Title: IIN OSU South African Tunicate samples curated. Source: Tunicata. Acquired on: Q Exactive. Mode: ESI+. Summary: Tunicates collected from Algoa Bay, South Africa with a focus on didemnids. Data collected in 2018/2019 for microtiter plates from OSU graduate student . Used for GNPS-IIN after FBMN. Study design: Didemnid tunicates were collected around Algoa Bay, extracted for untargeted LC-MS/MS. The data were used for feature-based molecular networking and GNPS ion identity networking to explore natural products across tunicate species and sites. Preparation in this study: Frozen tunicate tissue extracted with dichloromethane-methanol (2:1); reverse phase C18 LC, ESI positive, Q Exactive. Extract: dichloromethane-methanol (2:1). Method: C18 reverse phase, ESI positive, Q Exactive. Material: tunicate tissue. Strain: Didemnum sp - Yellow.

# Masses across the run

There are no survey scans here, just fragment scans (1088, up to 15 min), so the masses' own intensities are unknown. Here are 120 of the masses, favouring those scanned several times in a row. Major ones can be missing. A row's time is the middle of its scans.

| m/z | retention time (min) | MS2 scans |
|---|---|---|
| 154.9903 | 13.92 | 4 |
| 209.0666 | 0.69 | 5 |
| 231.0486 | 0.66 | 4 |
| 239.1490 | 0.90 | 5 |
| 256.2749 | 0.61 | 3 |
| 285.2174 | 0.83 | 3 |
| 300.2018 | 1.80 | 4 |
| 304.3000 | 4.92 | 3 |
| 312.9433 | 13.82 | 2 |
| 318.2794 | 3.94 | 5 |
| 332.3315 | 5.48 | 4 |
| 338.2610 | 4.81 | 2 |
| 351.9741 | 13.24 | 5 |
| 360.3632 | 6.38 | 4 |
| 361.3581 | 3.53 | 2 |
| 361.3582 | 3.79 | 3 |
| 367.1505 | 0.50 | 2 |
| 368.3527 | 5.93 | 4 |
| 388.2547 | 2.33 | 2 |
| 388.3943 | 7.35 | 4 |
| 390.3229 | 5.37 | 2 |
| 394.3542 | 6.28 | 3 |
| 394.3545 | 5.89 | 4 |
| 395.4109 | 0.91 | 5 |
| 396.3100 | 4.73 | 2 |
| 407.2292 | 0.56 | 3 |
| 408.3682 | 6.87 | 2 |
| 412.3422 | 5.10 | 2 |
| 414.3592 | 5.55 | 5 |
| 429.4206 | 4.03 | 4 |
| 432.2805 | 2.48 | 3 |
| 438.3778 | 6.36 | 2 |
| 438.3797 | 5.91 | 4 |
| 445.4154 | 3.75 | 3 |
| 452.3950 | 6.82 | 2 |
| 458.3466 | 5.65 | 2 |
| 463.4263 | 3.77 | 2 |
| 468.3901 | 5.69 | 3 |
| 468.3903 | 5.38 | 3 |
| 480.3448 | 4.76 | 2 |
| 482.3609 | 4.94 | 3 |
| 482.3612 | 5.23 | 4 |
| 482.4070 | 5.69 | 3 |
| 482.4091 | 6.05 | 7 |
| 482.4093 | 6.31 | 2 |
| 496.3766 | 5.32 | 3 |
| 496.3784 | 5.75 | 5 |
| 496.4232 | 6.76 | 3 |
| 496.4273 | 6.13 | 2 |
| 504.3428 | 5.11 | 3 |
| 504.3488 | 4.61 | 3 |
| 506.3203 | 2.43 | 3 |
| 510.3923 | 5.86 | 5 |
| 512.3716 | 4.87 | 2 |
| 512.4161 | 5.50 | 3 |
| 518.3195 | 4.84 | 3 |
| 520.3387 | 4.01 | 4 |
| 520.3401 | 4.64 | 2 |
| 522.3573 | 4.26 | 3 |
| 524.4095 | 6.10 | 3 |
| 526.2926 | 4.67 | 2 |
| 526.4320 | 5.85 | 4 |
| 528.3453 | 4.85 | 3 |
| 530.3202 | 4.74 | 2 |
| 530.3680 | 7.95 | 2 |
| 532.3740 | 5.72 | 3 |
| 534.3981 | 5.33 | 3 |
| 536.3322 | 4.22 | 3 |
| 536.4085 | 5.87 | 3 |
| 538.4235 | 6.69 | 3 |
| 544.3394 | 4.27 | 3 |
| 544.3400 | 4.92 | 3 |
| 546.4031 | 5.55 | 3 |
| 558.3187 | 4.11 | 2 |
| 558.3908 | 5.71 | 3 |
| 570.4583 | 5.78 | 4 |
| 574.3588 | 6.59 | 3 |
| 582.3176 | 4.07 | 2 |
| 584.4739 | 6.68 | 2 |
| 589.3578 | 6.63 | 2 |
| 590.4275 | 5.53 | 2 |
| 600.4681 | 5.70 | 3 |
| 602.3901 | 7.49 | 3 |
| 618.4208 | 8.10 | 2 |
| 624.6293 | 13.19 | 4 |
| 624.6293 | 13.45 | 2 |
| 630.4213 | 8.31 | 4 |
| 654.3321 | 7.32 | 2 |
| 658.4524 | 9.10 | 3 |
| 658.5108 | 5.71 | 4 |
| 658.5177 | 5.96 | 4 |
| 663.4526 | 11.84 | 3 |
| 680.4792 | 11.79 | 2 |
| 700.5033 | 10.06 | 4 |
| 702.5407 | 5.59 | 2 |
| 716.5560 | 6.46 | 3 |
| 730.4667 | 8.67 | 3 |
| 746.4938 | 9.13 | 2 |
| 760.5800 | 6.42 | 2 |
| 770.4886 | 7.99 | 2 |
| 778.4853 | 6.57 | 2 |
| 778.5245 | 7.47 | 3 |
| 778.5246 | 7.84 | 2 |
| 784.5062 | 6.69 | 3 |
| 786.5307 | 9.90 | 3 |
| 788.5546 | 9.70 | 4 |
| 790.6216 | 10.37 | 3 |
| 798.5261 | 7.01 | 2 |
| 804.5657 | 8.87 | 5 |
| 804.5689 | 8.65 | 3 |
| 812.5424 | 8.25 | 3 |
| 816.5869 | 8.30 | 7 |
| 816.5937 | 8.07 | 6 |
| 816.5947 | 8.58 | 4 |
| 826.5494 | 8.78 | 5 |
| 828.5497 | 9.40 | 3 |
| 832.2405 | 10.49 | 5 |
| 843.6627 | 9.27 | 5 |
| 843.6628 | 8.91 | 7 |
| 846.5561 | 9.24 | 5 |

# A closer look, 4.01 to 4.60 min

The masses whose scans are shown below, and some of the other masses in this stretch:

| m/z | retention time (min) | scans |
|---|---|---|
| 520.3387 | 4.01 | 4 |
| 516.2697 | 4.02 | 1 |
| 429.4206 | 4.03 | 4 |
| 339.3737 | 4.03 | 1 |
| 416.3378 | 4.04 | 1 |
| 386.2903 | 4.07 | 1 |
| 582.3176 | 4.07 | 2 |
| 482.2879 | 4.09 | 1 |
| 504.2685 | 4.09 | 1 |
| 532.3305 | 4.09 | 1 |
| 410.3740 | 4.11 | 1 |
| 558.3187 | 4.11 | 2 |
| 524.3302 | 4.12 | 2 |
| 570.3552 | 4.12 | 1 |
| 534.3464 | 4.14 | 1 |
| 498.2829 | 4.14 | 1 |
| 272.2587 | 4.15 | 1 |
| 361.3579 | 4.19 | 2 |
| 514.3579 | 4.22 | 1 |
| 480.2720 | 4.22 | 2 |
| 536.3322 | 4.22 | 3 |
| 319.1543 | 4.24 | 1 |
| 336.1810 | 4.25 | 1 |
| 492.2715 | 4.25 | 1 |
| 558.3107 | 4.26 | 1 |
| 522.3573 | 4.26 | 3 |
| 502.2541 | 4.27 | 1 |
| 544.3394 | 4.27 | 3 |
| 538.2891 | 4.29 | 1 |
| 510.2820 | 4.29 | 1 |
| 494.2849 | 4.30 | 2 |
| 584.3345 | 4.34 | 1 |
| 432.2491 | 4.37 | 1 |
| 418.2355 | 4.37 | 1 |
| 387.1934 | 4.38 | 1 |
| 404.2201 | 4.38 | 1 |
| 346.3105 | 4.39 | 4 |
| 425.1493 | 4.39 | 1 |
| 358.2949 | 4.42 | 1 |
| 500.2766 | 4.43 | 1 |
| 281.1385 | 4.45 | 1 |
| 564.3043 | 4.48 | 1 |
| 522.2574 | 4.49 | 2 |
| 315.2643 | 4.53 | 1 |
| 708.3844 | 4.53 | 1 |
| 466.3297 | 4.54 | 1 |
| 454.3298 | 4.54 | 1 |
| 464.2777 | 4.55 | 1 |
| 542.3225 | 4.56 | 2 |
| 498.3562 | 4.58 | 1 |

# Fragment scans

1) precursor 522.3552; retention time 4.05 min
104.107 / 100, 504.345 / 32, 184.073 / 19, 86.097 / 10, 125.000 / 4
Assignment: Ion formula C26H53NO7P+; adduct and structure open.
Fragment ions:
504.345 = C26H51NO6P+ (loss of H2O)
125.000 = C2H6O4P+
104.107 = C5H14NO+
86.097 = C5H12N+

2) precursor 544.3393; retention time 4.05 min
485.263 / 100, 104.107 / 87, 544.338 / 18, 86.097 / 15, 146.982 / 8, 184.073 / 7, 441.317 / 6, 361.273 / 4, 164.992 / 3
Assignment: C26H52NO7P, seen as [M+Na]+: LPC 18:1.
Fragment ions:
544.338 = C26H52NNaO7P+ precursor
485.263 = C23H43NaO7P+ (loss of C3H9N)
146.982 = C2H5NaO4P+
104.107 = C5H14NO+
86.097 = C5H12N+

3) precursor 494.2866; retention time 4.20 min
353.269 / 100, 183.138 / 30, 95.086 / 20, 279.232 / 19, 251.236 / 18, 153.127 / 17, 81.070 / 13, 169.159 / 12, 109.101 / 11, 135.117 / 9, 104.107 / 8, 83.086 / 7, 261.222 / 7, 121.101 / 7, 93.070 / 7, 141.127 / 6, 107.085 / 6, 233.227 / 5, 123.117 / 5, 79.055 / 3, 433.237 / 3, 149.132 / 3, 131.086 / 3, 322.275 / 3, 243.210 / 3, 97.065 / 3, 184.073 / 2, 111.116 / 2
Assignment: Ion formula C23H45NO8P+; adduct and structure open. Class: Glycerophospholipids.
Fragment ions:
353.269 = C21H37O4+ (loss of C2H8NO4P)
279.232 = C18H31O2+
261.222 = C18H29O+
251.236 = C17H31O+
233.227 = C17H29+
183.138 = C11H19O2+
169.159 = C11H21O+
153.127 = C10H17O+
141.127 = C9H17O+
135.117 = C10H15+
123.117 = C9H15+
121.101 = C9H13+
109.101 = C8H13+
107.085 = C8H11+
104.107 = C5H14NO+
95.086 = C7H11+
93.070 = C7H9+
83.086 = C6H11+
81.070 = C6H9+

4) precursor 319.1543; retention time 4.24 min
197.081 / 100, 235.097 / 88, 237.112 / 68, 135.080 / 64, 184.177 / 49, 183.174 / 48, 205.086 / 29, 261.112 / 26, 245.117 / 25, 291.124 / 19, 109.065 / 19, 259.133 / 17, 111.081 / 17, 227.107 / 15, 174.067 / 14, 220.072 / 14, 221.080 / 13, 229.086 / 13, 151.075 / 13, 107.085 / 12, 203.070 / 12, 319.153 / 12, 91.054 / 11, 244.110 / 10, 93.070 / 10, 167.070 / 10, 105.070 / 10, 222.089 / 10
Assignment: C18H23O5+; most likely C18H22O5 as [M+H]+. No structure assigned.
Fragment ions:
319.153 = C18H23O5+ precursor
291.124 = C16H19O5+ (loss of C2H4)
261.112 = C15H17O4+ (loss of C3H6O)
259.133 = C16H19O3+ (loss of C2H4O2)
245.117 = C15H17O3+ (loss of C3H6O2)
244.110 = C15H16O3+•
237.112 = C13H17O4+ (loss of C5H6O)
235.097 = C13H15O4+ (loss of C5H8O)
229.086 = C14H13O3+ (loss of C4H10O2)
227.107 = C15H15O2+ (loss of C3H8O3)
221.080 = C12H13O4+ (loss of C6H10O)
220.072 = C12H12O4+•
205.086 = C12H13O3+ (loss of C6H10O2)
203.070 = C12H11O3+ (loss of C6H12O2)
197.081 = C10H13O4+ (loss of C8H10O)
174.067 = C11H10O2+•
167.070 = C9H11O3+ (loss of C9H12O2)
151.075 = C9H11O2+ (loss of C9H12O3)
135.080 = C9H11O+ (loss of C9H12O4)
111.081 = C7H11O+
109.065 = C7H9O+
107.085 = C8H11+
105.070 = C8H9+
93.070 = C7H9+
91.054 = C7H7+

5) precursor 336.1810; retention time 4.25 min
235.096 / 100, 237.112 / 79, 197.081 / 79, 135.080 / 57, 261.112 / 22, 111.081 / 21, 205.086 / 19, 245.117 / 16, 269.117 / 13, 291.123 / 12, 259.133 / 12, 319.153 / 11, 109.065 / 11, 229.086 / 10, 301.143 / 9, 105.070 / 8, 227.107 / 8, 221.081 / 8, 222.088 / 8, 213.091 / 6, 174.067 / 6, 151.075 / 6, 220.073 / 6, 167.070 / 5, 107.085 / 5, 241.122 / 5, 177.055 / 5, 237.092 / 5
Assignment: Appears at about the same time as scan 4, and the two masses fit one molecule, C18H22O5, as [M+H]+ there and [M+NH4]+ here. So this ion is probably C18H26NO5+.
Fragment ions:
319.153 = C18H23O5+ (loss of NH3)
301.143 = C18H21O4+ (loss of H2O + NH3)
291.123 = C16H19O5+ (loss of C2H7N)
269.117 = C17H17O3+
261.112 = C15H17O4+ (loss of C3H9NO)
259.133 = C16H19O3+ (loss of C2H7NO2)
245.117 = C15H17O3+ (loss of C3H9NO2)
241.122 = C16H17O2+
237.112 = C13H17O4+ (loss of C5H9NO)
237.092 = C16H13O2+
235.096 = C13H15O4+ (loss of C5H11NO)
227.107 = C15H15O2+
221.081 = C12H13O4+ (loss of C6H13NO)
205.086 = C12H13O3+ (loss of C6H13NO2)
197.081 = C10H13O4+ (loss of C8H13NO)
177.055 = C10H9O3+ (loss of C8H17NO2)
167.070 = C9H11O3+ (loss of C9H15NO2)
151.075 = C9H11O2+ (loss of C9H15NO3)
135.080 = C9H11O+
111.081 = C7H11O+
109.065 = C7H9O+
107.085 = C8H11+
105.070 = C8H9+

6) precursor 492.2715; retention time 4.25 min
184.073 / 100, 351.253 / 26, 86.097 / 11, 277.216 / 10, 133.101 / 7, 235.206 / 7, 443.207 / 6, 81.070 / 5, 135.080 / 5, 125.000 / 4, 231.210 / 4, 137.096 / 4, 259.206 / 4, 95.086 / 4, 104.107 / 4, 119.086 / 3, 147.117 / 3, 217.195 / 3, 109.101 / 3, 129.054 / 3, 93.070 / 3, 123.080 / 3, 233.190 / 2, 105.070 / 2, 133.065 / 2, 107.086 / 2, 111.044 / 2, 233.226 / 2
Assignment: Neutral losses: C2H8NO4P to 351.253. Small ions: 133.101 C10H13+, 86.097 C5H12N+. Tentative formulas, best first: C23H43NO8P+ 0.24.

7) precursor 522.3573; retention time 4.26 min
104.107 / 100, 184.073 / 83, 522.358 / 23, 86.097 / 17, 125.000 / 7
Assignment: This mass peaks at the same time as that of scan 2, and together they fit one molecule, C26H52NO7P, as [M+Na]+ there and [M+H]+ here. So this ion is probably C26H53NO7P+.
Fragment ions:
522.358 = C26H53NO7P+ precursor
125.000 = C2H6O4P+
104.107 = C5H14NO+
86.097 = C5H12N+

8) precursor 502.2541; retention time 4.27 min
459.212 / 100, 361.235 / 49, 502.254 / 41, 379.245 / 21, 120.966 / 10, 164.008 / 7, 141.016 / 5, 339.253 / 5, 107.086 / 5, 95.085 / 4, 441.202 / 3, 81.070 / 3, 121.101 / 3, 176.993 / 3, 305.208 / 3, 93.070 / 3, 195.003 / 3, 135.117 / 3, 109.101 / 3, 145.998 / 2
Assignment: C22H42NNaO8P+; most likely C22H42NO8P as [M+Na]+. No structure assigned.
Fragment ions:
502.254 = C22H42NNaO8P+ precursor
459.212 = C20H37NaO8P+ (loss of C2H5N)
379.245 = C20H36NaO5+ (loss of C2H6NO3P)
361.235 = C20H34NaO4+ (loss of C2H8NO4P)
339.253 = C20H35O4+ (loss of C2H7NNaO4P)
164.008 = C2H8NNaO4P+
141.016 = C4H6NaO4+
107.086 = C8H11+

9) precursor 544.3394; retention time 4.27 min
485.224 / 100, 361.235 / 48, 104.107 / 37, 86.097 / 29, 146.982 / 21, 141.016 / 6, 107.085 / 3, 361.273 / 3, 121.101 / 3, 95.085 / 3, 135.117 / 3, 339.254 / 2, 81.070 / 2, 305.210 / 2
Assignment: Ion formula C26H52NNaO7P+; adduct and structure open. This ion alone may not settle the call.
Fragment ions:
146.982 = C2H5NaO4P+
141.016 = C4H6NaO4+
104.107 = C5H14NO+
86.097 = C5H12N+

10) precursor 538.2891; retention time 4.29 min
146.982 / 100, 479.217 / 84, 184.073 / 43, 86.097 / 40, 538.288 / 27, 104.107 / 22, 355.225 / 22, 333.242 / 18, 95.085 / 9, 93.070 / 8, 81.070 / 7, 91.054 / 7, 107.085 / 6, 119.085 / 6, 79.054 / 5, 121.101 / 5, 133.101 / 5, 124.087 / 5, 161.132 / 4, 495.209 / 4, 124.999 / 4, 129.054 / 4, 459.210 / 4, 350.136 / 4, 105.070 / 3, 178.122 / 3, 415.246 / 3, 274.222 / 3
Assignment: C26H46NNaO7P+; most likely C26H46NO7P as [M+Na]+. No structure assigned.
Fragment ions:
538.288 = C26H46NNaO7P+ precursor
479.217 = C23H37NaO7P+ (loss of C3H9N)
333.242 = C21H33O3+
161.132 = C12H17+
146.982 = C2H5NaO4P+
133.101 = C10H13+
121.101 = C9H13+
119.085 = C9H11+
107.085 = C8H11+
104.107 = C5H14NO+
95.085 = C7H11+
93.070 = C7H9+
91.054 = C7H7+
86.097 = C5H12N+
81.070 = C6H9+
79.054 = C6H7+

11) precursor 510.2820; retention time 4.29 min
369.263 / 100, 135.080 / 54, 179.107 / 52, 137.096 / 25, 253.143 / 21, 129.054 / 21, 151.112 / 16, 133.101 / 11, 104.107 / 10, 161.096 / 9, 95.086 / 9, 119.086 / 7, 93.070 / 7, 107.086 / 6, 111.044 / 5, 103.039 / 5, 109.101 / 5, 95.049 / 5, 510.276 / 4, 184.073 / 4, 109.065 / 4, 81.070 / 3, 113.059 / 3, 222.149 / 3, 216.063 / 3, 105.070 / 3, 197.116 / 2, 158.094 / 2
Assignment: Tentative composition C23H45NO9P+.
Fragment ions:
369.263 = C21H37O5+ (loss of C2H8NO4P)
253.143 = C14H21O4+
179.107 = C11H15O2+
161.096 = C11H13O+
151.112 = C10H15O+
137.096 = C9H13O+
135.080 = C9H11O+
133.101 = C10H13+
129.054 = C6H9O3+
119.086 = C9H11+
111.044 = C6H7O2+
109.101 = C8H13+
107.086 = C8H11+
104.107 = C5H14NO+
103.039 = C4H7O3+
95.086 = C7H11+
95.049 = C6H7O+
93.070 = C7H9+

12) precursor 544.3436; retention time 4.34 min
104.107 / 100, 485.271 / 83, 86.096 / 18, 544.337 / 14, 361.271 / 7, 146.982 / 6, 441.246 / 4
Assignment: Neutral losses: C3H9N to 485.271. Small ions: 104.107 C5H14NO+, 86.096 C5H12N+. Possible markers: 104.107 (choline).

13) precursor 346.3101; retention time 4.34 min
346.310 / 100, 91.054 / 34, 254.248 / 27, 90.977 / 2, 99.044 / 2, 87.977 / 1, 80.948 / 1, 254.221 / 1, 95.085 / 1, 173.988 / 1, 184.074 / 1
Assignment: C23H40NO+; most likely C23H40NO as [M]+. No structure assigned.
Fragment ions:
346.310 = C23H40NO+ precursor
254.248 = C16H32NO+ (loss of C7H8)
91.054 = C7H7+
Structure candidates for C23H40NO [M]+, most likely first:
CC(=O)CCCCCCCCCCCC[N+](C)(C)Cc1ccccc1, p=0.06
CCCCCCCCCCCC(=O)CC[N+](C)(C)Cc1ccccc1 (in silico), p=0.04
CCCCCCCCC(=O)CCCCC[N+](C)(C)Cc1ccccc1 (in silico), p=0.03
other, p=0.87

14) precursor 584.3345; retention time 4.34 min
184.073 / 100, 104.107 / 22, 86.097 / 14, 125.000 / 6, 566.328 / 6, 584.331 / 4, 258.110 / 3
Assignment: Tentatively the lipid LPC 22:6;O (C30H50NO8P, [M+H]+).
Fragment ions:
584.331 = C30H51NO8P+ precursor
125.000 = C2H6O4P+
104.107 = C5H14NO+
86.097 = C5H12N+

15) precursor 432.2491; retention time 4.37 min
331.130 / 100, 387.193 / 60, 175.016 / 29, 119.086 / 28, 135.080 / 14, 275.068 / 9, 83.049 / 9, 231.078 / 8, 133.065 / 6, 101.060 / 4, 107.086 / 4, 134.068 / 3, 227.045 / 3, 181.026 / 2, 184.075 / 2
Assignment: Small ions: 119.086 C9H11+, 83.049 C5H7O+.

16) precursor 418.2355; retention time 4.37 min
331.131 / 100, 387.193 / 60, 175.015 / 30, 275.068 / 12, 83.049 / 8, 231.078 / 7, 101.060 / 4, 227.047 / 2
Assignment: Neutral losses: CH5N to 387.193. Tentative formulas, best first: C20H37NO6P+ 0.70. The first would be C20H36NO6P as [M+H]+. Under C20H37NO6P+: fragments: 387.193 C19H32O6P+, 331.131 C15H24O6P+, 275.068 C11H16O6P+, 231.078 C10H16O4P+, 175.015 C6H8O4P+, 83.049 C5H7O+.

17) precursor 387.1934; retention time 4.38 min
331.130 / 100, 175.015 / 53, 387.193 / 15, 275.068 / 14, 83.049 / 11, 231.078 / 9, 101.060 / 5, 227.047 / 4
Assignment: Neutral losses: C4H8 to 331.130. Tentative formulas, best first: C19H32O6P+ 0.54; C24H28NaO3+ 0.08. Under C19H32O6P+: fragments: 331.130 C15H24O6P+, 275.068 C11H16O6P+, 231.078 C10H16O4P+, 227.047 C10H12O4P+, 175.015 C6H8O4P+, 101.060 C5H9O2+, 83.049 C5H7O+.

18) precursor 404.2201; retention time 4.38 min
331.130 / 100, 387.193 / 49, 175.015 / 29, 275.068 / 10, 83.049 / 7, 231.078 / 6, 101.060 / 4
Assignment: Likely metal adduct ion.

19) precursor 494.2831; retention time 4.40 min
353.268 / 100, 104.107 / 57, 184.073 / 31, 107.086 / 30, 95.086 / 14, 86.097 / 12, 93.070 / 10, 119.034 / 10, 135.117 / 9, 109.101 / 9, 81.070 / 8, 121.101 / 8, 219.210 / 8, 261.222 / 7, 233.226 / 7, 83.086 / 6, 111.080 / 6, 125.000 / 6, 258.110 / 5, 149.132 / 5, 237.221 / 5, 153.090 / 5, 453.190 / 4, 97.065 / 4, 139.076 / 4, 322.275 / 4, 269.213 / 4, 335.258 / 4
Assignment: Small ions: 149.132 C11H17+, 135.117 C10H15+, 121.101 C9H13+, 119.034 C4H7O4+, 111.080 C7H11O+, 109.101 C8H13+, 107.086 C8H11+, 104.107 C5H14NO+, 95.086 C7H11+, 93.070 C7H9+, 86.097 C5H12N+, 83.086 C6H11+, 81.070 C6H9+. Possible markers: 104.107 (choline).

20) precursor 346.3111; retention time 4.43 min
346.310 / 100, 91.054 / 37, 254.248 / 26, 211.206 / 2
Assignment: C23H40NO+; most likely C23H40NO as [M]+. No structure assigned.
Fragment ions:
346.310 = C23H40NO+ precursor
254.248 = C16H32NO+ (loss of C7H8)
211.206 = C14H27O+ (loss of C9H13N)
91.054 = C7H7+
Structure candidates for C23H40NO [M]+, most likely first:
CC(=O)CCCCCCCCCCCC[N+](C)(C)Cc1ccccc1, p=0.06
CCCCCCCCCCCC(=O)CC[N+](C)(C)Cc1ccccc1 (in silico), p=0.04
CCCCCCCCC(=O)CCCCC[N+](C)(C)Cc1ccccc1 (in silico), p=0.03
other, p=0.87

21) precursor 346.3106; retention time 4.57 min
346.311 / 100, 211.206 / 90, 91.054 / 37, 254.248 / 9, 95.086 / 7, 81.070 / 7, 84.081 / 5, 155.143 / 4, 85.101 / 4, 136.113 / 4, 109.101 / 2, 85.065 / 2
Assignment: C23H40NO+; most likely C23H40NO as [M]+. No structure assigned. Class: Benzene and substituted derivatives.
Fragment ions:
346.311 = C23H40NO+ precursor
254.248 = C16H32NO+ (loss of C7H8)
211.206 = C14H27O+ (loss of C9H13N)
155.143 = C10H19O+ (loss of C13H21N)
95.086 = C7H11+
91.054 = C7H7+
85.101 = C6H13+
84.081 = C5H10N+
81.070 = C6H9+
Structure candidates for C23H40NO [M]+, most likely first:
CCCCCCCCCCC(=O)CCC[N+](C)(C)Cc1ccccc1 (in silico), p=0.17
other, p=0.83

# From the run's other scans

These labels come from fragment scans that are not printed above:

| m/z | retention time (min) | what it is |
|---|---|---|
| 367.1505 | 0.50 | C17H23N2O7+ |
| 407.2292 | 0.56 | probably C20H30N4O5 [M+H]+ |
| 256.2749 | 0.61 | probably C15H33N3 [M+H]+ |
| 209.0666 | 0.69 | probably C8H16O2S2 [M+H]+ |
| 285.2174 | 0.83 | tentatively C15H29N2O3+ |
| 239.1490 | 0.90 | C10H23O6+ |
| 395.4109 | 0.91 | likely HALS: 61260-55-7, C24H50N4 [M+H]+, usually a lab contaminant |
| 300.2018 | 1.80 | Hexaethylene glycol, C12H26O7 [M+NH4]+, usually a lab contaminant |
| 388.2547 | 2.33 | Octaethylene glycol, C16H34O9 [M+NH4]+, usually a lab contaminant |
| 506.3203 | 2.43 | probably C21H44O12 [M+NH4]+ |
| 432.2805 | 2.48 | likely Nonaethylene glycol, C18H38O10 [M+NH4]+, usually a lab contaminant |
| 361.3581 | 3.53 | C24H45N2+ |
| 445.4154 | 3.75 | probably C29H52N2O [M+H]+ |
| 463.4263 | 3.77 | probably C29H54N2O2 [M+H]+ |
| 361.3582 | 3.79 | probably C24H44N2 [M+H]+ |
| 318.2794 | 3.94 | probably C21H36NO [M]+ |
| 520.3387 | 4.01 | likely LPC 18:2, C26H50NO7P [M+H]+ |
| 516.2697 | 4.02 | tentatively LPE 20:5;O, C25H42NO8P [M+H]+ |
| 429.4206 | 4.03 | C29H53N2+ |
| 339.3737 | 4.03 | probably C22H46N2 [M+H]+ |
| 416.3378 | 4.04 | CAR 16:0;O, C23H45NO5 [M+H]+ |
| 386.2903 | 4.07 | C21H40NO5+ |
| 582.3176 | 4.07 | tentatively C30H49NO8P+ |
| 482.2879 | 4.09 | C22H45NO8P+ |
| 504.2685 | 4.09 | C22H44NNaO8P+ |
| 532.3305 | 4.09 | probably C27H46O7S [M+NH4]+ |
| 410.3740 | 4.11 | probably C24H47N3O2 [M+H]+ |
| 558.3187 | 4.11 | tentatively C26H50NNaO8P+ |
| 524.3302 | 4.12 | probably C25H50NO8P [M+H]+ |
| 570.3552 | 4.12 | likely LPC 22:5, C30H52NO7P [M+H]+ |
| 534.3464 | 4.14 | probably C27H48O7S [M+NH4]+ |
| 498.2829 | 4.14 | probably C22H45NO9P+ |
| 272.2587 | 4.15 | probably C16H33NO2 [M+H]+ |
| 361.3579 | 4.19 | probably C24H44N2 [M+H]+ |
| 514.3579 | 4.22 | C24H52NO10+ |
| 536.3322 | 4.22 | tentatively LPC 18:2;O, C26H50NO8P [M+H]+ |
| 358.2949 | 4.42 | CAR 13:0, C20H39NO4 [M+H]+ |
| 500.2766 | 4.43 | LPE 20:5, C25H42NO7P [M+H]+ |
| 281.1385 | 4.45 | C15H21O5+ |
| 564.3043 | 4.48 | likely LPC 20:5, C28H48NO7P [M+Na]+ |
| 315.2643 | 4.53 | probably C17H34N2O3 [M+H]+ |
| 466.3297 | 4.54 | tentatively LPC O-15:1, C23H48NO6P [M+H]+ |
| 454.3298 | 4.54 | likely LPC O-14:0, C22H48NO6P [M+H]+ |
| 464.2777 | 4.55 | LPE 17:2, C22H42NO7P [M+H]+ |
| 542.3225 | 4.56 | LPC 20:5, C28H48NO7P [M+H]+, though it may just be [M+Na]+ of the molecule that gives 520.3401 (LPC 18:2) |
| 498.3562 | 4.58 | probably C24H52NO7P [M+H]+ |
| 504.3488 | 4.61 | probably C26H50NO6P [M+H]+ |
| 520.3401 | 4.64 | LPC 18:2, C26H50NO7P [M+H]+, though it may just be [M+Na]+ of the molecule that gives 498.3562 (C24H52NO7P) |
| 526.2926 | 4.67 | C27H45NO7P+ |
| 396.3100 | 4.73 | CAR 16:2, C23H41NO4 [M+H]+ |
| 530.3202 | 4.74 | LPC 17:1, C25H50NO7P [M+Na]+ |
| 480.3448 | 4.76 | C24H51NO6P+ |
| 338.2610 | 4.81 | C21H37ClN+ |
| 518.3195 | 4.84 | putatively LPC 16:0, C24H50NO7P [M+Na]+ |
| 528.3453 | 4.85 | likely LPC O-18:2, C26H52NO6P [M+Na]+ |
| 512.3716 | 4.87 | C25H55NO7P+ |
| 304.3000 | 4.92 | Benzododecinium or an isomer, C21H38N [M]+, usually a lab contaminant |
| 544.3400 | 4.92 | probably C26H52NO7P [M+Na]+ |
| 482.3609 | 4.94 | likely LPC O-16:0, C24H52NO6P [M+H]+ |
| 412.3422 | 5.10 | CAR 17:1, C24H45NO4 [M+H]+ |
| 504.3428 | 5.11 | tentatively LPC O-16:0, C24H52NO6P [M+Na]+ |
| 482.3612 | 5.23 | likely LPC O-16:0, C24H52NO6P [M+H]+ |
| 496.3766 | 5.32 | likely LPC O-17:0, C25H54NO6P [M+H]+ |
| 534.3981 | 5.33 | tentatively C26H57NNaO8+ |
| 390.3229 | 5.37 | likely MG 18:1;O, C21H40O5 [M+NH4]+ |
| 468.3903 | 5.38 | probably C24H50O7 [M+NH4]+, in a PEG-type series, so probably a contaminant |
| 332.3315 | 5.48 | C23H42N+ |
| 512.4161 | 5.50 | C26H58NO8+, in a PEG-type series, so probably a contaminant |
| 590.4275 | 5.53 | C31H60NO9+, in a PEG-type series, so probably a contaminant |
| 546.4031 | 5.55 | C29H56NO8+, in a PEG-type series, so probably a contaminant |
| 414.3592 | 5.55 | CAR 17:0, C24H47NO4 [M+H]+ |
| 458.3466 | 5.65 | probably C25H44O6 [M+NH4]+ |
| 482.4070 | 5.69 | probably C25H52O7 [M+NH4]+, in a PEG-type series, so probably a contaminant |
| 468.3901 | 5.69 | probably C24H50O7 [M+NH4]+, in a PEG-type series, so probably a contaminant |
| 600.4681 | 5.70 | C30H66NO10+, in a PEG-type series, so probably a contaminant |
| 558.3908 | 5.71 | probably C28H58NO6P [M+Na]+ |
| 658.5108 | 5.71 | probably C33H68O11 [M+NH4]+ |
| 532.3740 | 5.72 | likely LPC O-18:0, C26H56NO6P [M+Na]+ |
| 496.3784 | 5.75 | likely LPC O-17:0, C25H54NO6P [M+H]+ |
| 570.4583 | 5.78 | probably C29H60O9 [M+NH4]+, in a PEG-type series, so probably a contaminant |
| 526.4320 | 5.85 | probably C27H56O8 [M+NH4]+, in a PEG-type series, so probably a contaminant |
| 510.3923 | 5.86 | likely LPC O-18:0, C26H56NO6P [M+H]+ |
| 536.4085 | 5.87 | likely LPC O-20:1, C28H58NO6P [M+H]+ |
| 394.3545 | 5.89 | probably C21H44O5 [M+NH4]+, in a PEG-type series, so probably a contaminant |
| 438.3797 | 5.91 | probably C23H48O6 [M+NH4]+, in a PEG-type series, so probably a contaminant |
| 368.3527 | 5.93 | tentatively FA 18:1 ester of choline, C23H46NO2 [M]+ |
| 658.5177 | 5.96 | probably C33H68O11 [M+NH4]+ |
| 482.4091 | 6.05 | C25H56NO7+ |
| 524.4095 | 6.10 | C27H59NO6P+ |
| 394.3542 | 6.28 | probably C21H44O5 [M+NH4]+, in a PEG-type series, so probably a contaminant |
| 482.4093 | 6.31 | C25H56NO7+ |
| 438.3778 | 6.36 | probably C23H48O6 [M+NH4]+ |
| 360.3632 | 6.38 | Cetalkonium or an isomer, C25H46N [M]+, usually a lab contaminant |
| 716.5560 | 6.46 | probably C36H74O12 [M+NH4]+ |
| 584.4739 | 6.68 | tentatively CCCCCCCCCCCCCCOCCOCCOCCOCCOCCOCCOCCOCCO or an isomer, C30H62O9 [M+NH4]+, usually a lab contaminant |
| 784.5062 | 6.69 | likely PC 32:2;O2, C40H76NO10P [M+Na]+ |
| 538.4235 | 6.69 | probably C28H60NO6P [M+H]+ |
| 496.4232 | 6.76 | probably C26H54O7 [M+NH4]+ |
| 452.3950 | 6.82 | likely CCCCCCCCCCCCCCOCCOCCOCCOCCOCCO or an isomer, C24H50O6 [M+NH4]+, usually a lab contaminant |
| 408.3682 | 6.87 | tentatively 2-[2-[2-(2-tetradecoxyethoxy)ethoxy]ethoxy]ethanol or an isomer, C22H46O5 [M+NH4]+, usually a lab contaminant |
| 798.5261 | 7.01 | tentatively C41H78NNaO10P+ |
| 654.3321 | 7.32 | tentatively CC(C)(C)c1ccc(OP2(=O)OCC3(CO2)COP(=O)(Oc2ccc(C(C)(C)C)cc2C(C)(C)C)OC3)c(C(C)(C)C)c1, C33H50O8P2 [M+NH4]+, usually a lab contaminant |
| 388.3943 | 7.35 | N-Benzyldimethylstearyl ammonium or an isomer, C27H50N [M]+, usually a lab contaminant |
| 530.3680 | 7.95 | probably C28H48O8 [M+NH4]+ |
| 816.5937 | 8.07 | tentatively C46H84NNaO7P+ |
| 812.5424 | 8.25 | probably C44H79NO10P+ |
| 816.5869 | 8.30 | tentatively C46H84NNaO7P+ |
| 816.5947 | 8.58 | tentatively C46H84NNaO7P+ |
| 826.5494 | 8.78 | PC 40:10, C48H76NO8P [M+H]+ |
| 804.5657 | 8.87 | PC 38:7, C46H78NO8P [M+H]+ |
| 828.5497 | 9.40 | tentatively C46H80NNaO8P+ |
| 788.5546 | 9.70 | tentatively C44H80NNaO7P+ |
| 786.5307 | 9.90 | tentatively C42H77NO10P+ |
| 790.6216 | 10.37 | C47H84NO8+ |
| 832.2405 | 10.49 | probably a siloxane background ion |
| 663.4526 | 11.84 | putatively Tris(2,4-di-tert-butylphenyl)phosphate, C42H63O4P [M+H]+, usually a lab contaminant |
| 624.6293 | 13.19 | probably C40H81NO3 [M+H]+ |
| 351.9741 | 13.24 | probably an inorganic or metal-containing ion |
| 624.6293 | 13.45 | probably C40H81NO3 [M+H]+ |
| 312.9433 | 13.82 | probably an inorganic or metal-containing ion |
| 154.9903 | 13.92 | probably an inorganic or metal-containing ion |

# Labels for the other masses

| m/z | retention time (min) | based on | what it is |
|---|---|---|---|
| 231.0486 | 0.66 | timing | probably [M+Na]+ of the molecule that gives 209.0666 (C8H16O2S2) |
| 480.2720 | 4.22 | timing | probably [M+H]+ of the molecule that gives 502.2541 (C22H42NO8P) |
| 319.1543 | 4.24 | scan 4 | probably C18H22O5 [M+H]+ |
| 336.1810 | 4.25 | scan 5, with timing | probably [M+NH4]+ of the molecule that gives 319.1543 (C18H22O5) |
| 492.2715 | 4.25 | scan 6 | unassigned |
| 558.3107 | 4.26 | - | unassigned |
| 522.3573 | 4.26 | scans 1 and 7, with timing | probably [M+H]+ of the molecule that gives 544.3394 (putatively LPC 18:1) |
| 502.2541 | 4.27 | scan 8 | probably C22H42NO8P [M+Na]+ |
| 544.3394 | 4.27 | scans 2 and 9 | putatively LPC 18:1, C26H52NO7P [M+Na]+ |
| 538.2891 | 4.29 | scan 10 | probably C26H46NO7P [M+Na]+ |
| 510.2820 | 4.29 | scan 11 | tentatively C23H45NO9P+ |
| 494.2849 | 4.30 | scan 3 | C23H45NO8P+ |
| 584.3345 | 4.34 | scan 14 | tentatively LPC 22:6;O, C30H50NO8P [M+H]+ |
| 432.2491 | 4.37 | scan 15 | unassigned |
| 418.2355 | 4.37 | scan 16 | unassigned |
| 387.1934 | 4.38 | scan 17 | unassigned |
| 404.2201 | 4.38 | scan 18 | probably a metal adduct ion |
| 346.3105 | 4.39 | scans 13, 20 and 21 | probably C23H40NO [M]+ |
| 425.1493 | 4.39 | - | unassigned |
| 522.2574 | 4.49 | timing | probably [M+Na]+ of the molecule that gives 500.2766 (LPE 20:5) |
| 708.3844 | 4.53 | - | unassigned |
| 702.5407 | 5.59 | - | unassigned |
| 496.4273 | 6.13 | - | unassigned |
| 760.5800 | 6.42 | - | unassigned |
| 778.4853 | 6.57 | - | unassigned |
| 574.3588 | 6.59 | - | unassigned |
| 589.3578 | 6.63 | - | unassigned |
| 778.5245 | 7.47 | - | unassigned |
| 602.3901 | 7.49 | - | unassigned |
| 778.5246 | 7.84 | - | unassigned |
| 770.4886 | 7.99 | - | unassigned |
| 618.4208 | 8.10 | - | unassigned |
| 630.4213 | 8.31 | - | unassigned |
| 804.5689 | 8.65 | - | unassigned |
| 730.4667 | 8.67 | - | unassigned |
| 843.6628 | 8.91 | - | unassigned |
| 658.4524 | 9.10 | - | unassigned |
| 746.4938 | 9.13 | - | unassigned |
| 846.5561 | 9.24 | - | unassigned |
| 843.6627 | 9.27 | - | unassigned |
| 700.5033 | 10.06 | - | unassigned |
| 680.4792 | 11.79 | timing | probably [M+NH4]+ of the molecule that gives 663.4526 (putatively Tris(2,4-di-tert-butylphenyl)phosphate), usually a lab contaminant |

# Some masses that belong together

- At 0.69 min, 2 masses probably come from one molecule, C8H16O2S2: 209.0666 [M+H]+ and 231.0486 [M+Na]+.
- At 4.24 min, 2 masses probably come from one molecule, C18H22O5: 319.1543 [M+H]+ and 336.1810 [M+NH4]+.
- At 4.27 min, 2 masses probably come from one molecule, C22H42NO8P: 502.2541 [M+Na]+ and 480.2720 [M+H]+.
- At 4.27 min, 2 masses probably come from one molecule, putatively LPC 18:1 (C26H52NO7P): 544.3394 [M+Na]+ and 522.3573 [M+H]+.
- At 4.43 min, 2 masses probably come from one molecule, LPE 20:5 (C25H42NO7P): 500.2766 [M+H]+ and 522.2574 [M+Na]+.
- At 11.84 min, 2 masses probably come from one molecule, putatively Tris(2,4-di-tert-butylphenyl)phosphate (C42H63O4P), usually a lab contaminant: 663.4526 [M+H]+ and 680.4792 [M+NH4]+.